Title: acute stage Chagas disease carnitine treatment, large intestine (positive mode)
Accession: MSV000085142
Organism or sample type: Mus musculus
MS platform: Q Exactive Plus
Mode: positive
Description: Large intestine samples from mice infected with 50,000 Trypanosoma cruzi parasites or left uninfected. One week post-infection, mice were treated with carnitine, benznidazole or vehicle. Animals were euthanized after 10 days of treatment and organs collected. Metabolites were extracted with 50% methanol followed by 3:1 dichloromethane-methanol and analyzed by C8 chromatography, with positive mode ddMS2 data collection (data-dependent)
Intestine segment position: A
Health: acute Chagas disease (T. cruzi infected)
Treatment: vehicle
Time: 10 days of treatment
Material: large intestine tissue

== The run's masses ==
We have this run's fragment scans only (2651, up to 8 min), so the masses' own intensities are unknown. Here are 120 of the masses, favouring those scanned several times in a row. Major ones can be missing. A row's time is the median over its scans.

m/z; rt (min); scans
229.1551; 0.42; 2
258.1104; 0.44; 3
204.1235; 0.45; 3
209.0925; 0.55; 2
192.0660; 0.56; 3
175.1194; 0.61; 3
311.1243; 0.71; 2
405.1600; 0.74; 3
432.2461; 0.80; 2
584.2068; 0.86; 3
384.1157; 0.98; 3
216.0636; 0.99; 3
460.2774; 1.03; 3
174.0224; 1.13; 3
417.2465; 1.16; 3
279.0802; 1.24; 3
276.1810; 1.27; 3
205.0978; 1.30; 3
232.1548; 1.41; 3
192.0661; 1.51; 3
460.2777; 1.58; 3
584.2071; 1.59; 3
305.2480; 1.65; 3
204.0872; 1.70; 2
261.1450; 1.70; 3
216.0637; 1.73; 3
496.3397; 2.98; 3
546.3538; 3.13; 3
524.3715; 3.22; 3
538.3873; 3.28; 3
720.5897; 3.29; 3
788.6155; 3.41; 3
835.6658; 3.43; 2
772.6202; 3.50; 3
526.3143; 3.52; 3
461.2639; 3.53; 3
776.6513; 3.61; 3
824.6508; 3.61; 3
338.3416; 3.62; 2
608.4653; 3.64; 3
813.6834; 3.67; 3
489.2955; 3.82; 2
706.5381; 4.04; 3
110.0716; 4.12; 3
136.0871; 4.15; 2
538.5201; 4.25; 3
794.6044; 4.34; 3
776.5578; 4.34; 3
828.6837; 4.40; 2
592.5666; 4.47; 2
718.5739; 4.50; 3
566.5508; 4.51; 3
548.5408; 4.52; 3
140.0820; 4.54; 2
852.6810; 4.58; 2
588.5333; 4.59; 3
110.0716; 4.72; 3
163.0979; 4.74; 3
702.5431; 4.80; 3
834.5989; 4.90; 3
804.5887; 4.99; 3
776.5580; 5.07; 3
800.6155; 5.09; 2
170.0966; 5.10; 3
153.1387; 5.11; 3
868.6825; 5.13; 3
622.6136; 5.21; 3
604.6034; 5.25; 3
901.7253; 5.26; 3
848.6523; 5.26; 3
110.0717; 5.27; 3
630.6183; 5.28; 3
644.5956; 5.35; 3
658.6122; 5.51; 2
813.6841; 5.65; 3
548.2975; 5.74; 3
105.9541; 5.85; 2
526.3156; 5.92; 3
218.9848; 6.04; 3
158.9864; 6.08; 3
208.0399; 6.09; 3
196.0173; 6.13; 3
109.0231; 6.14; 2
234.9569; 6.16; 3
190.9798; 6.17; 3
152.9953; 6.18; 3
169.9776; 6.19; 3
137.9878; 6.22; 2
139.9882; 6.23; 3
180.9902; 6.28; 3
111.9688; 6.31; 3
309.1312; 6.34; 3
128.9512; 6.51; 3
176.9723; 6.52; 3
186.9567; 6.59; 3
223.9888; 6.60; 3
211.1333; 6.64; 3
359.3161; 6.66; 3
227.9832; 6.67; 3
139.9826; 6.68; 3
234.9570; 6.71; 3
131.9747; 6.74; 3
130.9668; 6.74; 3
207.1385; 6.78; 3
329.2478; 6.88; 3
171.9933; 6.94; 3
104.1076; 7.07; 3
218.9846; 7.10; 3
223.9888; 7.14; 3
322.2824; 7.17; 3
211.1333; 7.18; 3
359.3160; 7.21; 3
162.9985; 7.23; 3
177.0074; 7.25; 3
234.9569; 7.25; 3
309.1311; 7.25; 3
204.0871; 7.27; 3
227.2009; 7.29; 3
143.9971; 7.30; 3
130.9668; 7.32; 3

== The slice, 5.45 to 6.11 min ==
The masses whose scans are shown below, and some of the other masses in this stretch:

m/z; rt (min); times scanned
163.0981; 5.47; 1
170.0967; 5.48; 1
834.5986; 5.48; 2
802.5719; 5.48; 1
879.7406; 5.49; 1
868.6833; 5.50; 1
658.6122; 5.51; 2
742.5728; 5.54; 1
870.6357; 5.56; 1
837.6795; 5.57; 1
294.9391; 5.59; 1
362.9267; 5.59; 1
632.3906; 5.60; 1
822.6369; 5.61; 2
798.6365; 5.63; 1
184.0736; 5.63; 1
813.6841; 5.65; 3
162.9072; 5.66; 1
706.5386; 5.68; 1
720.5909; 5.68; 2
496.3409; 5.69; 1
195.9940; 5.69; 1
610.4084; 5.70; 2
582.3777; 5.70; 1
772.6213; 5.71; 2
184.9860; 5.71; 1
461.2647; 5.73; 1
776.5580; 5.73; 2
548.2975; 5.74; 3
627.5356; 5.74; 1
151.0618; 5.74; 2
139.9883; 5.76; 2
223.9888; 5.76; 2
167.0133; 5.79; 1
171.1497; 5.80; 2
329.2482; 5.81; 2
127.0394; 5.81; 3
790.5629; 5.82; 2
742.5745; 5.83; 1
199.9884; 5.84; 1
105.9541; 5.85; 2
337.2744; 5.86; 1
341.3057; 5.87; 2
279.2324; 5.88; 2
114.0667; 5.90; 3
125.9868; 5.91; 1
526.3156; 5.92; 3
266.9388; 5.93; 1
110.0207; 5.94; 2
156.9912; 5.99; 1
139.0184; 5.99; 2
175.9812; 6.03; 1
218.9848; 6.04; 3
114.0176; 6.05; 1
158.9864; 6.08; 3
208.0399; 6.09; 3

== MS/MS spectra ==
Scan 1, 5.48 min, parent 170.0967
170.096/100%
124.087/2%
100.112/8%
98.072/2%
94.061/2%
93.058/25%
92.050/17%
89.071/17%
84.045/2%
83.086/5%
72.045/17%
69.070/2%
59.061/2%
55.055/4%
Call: Composition C12H12N+; not identified further.

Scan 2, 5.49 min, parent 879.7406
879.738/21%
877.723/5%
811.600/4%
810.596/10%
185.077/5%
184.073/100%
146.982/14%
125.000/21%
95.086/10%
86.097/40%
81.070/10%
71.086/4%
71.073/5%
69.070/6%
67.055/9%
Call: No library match. No confident formula. Fragments with one fitting formula: 95.086 C7H11+, 86.097 C5H12N+, 81.070 C6H9+, 69.070 C5H9+, 67.055 C5H7+.

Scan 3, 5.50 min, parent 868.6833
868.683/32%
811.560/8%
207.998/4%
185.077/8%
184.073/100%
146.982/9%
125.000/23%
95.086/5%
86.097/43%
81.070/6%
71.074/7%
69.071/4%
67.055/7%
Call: Ion C50H95NO8P+, likely [M+H]+ of C50H94NO8P; structure open. Confidence 0.90. Class: Glycerophospholipids.
Assigned peaks:
  868.683 = C50H95NO8P+ precursor
  184.073 = C5H15NO4P+
  125.000 = C2H6O4P+
  95.086 = C7H11+
  86.097 = C5H12N+
  81.070 = C6H9+
  69.071 = C5H9+
  67.055 = C5H7+

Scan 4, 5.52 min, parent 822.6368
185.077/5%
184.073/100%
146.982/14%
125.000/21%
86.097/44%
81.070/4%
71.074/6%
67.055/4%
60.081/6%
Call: Likely the lipid PC O-40:5 (C48H88NO7P, [M+H]+). Confidence 0.89.
Assigned peaks:
  184.073 = C5H15NO4P+
  125.000 = C2H6O4P+
  86.097 = C5H12N+
  81.070 = C6H9+
  67.055 = C5H7+
  60.081 = C3H10N+

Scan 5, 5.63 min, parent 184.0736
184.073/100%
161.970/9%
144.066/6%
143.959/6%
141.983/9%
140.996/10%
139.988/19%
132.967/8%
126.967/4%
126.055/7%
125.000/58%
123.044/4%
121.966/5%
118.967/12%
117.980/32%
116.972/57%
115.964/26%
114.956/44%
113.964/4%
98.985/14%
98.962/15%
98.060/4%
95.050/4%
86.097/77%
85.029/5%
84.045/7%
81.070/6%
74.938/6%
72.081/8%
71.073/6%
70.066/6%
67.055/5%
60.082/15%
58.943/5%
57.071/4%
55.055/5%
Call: Composition C5H15NO4P+; not identified further. May be an in-source fragment.

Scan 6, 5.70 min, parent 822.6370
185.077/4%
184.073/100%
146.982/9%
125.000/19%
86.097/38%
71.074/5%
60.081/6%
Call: Likely the lipid PC O-40:5 (C48H88NO7P, [M+H]+). Confidence 0.89.
Assigned peaks:
  184.073 = C5H15NO4P+
  125.000 = C2H6O4P+
  86.097 = C5H12N+
  60.081 = C3H10N+

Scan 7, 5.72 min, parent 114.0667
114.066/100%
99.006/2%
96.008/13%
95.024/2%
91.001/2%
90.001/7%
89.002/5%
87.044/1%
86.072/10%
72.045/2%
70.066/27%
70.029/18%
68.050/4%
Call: Composition C4H8N3O+; not identified further.

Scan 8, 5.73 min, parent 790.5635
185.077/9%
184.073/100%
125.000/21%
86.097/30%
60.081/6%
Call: A weak lead: PC 34:2;O2, C42H80NO10P, [M+H]+. Confidence 0.63.
Assigned peaks:
  184.073 = C5H15NO4P+
  125.000 = C2H6O4P+
  86.097 = C5H12N+
  60.081 = C3H10N+

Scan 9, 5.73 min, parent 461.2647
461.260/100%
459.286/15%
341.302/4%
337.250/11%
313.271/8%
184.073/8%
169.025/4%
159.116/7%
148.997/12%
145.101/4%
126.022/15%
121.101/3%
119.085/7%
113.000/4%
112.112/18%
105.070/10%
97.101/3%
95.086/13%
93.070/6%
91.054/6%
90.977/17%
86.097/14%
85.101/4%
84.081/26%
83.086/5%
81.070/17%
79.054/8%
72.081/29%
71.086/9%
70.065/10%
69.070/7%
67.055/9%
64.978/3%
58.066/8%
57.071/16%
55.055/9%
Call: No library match. Candidate ion formulas, none certain: C25H37N2O6+ 0.26. Fragments with one fitting formula: 159.116 C12H15+, 145.101 C11H13+, 121.101 C9H13+, 119.085 C9H11+, 112.112 C7H14N+, 105.070 C8H9+, 97.101 C7H13+, 95.086 C7H11+, 93.070 C7H9+, 91.054 C7H7+, 86.097 C5H12N+, 85.101 C6H13+, 84.081 C5H10N+, 83.086 C6H11+, 81.070 C6H9+, 79.054 C6H7+, 72.081 C4H10N+, 71.086 C5H11+, 70.065 C4H8N+, 69.070 C5H9+, 67.055 C5H7+, 58.066 C3H8N+, 57.071 C4H9+, 55.055 C4H7+.

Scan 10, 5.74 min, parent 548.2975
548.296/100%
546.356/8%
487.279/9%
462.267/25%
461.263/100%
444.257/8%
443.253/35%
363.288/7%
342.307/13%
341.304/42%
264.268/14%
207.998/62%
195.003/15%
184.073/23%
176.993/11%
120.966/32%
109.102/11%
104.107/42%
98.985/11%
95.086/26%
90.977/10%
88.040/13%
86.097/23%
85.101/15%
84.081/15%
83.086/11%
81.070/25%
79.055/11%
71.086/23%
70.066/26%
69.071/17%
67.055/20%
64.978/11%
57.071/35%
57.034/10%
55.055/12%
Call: Composition C24H48NNaO9P+; not identified further. Confidence 0.93. Class: Glycerophospholipids.
Assigned peaks:
  548.296 = C24H48NNaO9P+ precursor
  487.279 = C23H45NaO7P+ loss of CH3NO2
  443.253 = C21H41NaO6P+
  363.288 = C21H40NaO3+
  341.304 = C21H41O3+
  207.998 = C3H8NNaO6P+
  195.003 = C3H9NaO6P+
  176.993 = C3H7NaO5P+
  109.102 = C8H13+
  104.107 = C5H14NO+
  95.086 = C7H11+
  88.040 = C3H6NO2+
  86.097 = C5H12N+
  85.101 = C6H13+
  84.081 = C5H10N+
  83.086 = C6H11+
  81.070 = C6H9+
  79.055 = C6H7+
  71.086 = C5H11+
  70.066 = C4H8N+
  69.071 = C5H9+
  67.055 = C5H7+
  57.071 = C4H9+
  57.034 = C3H5O+
  55.055 = C4H7+

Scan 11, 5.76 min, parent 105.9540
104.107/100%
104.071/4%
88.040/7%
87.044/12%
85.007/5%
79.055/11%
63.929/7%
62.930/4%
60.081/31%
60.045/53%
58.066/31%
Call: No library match. No confident formula.

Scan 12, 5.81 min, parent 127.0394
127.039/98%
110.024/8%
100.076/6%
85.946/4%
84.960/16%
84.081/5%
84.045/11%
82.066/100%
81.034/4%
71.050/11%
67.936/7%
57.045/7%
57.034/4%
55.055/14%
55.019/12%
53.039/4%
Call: Best ion formula, uncertain: C6H7O3+. A better scan would help confirm this.

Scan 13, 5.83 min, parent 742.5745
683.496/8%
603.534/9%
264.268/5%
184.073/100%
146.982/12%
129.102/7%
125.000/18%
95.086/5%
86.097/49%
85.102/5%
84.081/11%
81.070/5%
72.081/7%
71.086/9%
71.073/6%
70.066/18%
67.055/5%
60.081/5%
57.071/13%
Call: Best ion formula, uncertain: C40H82NNaO7P+. Another ion of the same compound would help confirm this. Confidence 0.83.
Assigned peaks:
  683.496 = C37H73NaO7P+ loss of C3H9N
  146.982 = C2H5NaO4P+
  95.086 = C7H11+
  86.097 = C5H12N+
  85.102 = C6H13+
  84.081 = C5H10N+
  81.070 = C6H9+
  72.081 = C4H10N+
  71.086 = C5H11+
  70.066 = C4H8N+
  67.055 = C5H7+
  60.081 = C3H10N+
  57.071 = C4H9+

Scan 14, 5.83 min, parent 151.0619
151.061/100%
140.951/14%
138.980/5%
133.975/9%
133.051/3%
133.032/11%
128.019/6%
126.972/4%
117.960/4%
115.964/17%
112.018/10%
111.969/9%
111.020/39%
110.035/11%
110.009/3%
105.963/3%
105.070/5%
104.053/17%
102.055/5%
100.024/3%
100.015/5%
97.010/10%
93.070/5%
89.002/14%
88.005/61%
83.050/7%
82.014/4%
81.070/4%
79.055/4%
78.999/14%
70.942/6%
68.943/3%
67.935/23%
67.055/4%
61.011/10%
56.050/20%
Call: Best ion formula, uncertain: C6H7N4O+. A better scan would help confirm this.

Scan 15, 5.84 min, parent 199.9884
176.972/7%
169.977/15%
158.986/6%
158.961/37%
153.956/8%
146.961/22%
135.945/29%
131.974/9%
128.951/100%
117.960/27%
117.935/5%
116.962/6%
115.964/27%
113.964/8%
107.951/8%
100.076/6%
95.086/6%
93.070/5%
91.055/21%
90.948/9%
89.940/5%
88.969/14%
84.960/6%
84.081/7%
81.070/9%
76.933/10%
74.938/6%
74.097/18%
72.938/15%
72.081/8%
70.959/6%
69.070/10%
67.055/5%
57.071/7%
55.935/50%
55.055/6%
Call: Likely inorganic or metal-containing ion. Confidence 0.80.

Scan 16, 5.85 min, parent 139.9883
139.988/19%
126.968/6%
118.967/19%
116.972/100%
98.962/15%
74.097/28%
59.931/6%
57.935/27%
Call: Likely inorganic or metal-containing ion. Confidence 0.80.

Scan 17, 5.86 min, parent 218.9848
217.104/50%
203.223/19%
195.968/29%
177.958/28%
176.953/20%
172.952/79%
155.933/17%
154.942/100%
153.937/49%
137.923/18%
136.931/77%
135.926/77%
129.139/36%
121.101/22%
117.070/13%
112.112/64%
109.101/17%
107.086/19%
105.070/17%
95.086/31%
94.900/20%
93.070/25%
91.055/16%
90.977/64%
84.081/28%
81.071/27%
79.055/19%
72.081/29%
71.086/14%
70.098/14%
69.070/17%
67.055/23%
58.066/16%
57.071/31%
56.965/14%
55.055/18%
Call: Likely inorganic or metal-containing ion. A better scan would help confirm this. Confidence 0.78.

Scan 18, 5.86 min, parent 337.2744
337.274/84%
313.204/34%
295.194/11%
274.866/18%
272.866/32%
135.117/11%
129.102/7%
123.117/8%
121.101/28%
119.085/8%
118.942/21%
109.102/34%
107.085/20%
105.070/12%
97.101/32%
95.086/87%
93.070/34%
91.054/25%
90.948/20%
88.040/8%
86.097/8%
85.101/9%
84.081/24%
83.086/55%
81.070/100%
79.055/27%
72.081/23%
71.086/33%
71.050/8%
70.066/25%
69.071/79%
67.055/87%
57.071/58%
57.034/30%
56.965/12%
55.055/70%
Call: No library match. No confident formula. Fragments with one fitting formula: 135.117 C10H15+, 123.117 C9H15+, 121.101 C9H13+, 119.085 C9H11+, 109.102 C8H13+, 107.085 C8H11+, 105.070 C8H9+, 97.101 C7H13+, 95.086 C7H11+, 93.070 C7H9+, 91.054 C7H7+, 88.040 C3H6NO2+, 86.097 C5H12N+, 85.101 C6H13+, 84.081 C5H10N+, 83.086 C6H11+, 81.070 C6H9+, 79.055 C6H7+, 72.081 C4H10N+, 71.086 C5H11+, 71.050 C4H7O+, 70.066 C4H8N+, 69.071 C5H9+, 67.055 C5H7+, 57.071 C4H9+, 57.034 C3H5O+, 55.055 C4H7+.

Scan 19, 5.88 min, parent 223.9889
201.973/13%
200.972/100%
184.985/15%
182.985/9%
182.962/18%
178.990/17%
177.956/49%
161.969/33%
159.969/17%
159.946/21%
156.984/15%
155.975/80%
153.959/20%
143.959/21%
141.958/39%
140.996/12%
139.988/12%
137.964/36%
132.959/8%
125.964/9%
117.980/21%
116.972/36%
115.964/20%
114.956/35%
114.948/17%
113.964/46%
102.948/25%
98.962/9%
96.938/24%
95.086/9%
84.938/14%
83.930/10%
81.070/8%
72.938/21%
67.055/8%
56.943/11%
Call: Likely inorganic or metal-containing ion. Confidence 0.65.

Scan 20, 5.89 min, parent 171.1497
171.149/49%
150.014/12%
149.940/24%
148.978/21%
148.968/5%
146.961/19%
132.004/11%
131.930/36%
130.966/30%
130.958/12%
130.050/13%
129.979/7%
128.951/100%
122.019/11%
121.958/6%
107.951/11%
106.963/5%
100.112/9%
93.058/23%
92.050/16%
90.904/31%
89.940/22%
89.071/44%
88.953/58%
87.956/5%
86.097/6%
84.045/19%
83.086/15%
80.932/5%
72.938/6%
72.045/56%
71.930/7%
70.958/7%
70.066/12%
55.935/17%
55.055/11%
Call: Best ion formula, uncertain: C9H19N2O+. Much of the strong signal is not assigned to this ion.

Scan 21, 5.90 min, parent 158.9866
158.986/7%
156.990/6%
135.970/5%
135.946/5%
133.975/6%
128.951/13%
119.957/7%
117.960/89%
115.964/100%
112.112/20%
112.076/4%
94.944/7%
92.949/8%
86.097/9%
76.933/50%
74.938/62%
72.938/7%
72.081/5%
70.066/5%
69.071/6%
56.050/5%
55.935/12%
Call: Likely inorganic or metal-containing ion. Confidence 0.80.

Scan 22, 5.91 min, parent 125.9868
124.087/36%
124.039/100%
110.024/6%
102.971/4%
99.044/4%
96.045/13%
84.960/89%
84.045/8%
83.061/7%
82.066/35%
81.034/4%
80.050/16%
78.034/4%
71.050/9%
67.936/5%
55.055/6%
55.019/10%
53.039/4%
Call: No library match. No confident formula.

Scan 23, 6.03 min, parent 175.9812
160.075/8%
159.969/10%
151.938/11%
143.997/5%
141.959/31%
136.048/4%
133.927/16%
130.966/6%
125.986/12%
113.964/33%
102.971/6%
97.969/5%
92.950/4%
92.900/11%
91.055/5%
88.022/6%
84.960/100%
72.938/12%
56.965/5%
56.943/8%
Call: Likely inorganic or metal-containing ion. Confidence 0.80.

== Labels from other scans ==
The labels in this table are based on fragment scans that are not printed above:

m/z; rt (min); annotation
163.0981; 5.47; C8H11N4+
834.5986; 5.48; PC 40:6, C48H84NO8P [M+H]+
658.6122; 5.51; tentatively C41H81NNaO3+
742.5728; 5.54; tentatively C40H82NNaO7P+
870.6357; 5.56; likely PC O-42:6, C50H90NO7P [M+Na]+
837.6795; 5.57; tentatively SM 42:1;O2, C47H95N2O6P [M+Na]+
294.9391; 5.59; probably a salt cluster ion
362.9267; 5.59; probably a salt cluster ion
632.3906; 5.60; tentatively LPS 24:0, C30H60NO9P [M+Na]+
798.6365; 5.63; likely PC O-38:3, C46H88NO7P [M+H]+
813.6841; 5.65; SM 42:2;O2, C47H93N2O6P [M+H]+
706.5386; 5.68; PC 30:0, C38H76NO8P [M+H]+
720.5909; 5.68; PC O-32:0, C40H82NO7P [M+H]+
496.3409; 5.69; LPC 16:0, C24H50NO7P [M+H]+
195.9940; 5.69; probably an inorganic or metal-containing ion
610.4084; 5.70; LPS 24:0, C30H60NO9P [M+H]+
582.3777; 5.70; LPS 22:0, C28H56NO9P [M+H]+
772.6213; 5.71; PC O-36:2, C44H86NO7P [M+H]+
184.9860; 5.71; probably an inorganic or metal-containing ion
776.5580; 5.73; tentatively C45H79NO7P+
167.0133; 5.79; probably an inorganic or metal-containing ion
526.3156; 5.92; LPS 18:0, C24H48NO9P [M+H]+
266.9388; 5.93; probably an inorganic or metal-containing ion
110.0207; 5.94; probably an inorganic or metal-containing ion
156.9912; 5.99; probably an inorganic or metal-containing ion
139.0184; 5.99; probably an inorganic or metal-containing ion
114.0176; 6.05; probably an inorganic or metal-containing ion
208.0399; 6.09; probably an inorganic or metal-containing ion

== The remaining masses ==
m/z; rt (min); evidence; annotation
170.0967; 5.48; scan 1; probably C12H12N+
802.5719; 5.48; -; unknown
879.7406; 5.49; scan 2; unknown
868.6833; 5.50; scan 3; probably C50H94NO8P [M+H]+
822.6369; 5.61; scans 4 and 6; likely PC O-40:5, C48H88NO7P [M+H]+
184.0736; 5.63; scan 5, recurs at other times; probably C5H15NO4P+ (perhaps background, or a peak's tail)
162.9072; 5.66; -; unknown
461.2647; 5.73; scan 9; unknown
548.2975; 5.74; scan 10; C24H48NNaO9P+
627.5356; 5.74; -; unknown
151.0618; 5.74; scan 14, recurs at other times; tentatively C6H7N4O+ (perhaps background, or a peak's tail)
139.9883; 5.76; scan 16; probably an inorganic or metal-containing ion
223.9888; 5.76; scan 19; probably an inorganic or metal-containing ion
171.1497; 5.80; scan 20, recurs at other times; tentatively C9H19N2O+ (the spectrum may be mixed) (perhaps background, or a peak's tail)
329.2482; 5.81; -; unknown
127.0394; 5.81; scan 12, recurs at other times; tentatively C6H7O3+ (perhaps background, or a peak's tail)
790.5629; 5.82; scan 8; tentatively PC 34:2;O2, C42H80NO10P [M+H]+
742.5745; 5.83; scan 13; tentatively C40H82NNaO7P+
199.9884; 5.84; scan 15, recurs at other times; probably an inorganic or metal-containing ion (perhaps background, or a peak's tail)
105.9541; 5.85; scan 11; unknown
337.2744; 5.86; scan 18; unknown
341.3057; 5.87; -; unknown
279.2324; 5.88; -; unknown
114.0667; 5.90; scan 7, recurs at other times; probably C4H8N3O+ (perhaps background, or a peak's tail)
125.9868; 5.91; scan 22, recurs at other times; unknown (perhaps background, or a peak's tail)
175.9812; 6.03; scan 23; probably an inorganic or metal-containing ion
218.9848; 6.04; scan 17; probably an inorganic or metal-containing ion
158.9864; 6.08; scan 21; probably an inorganic or metal-containing ion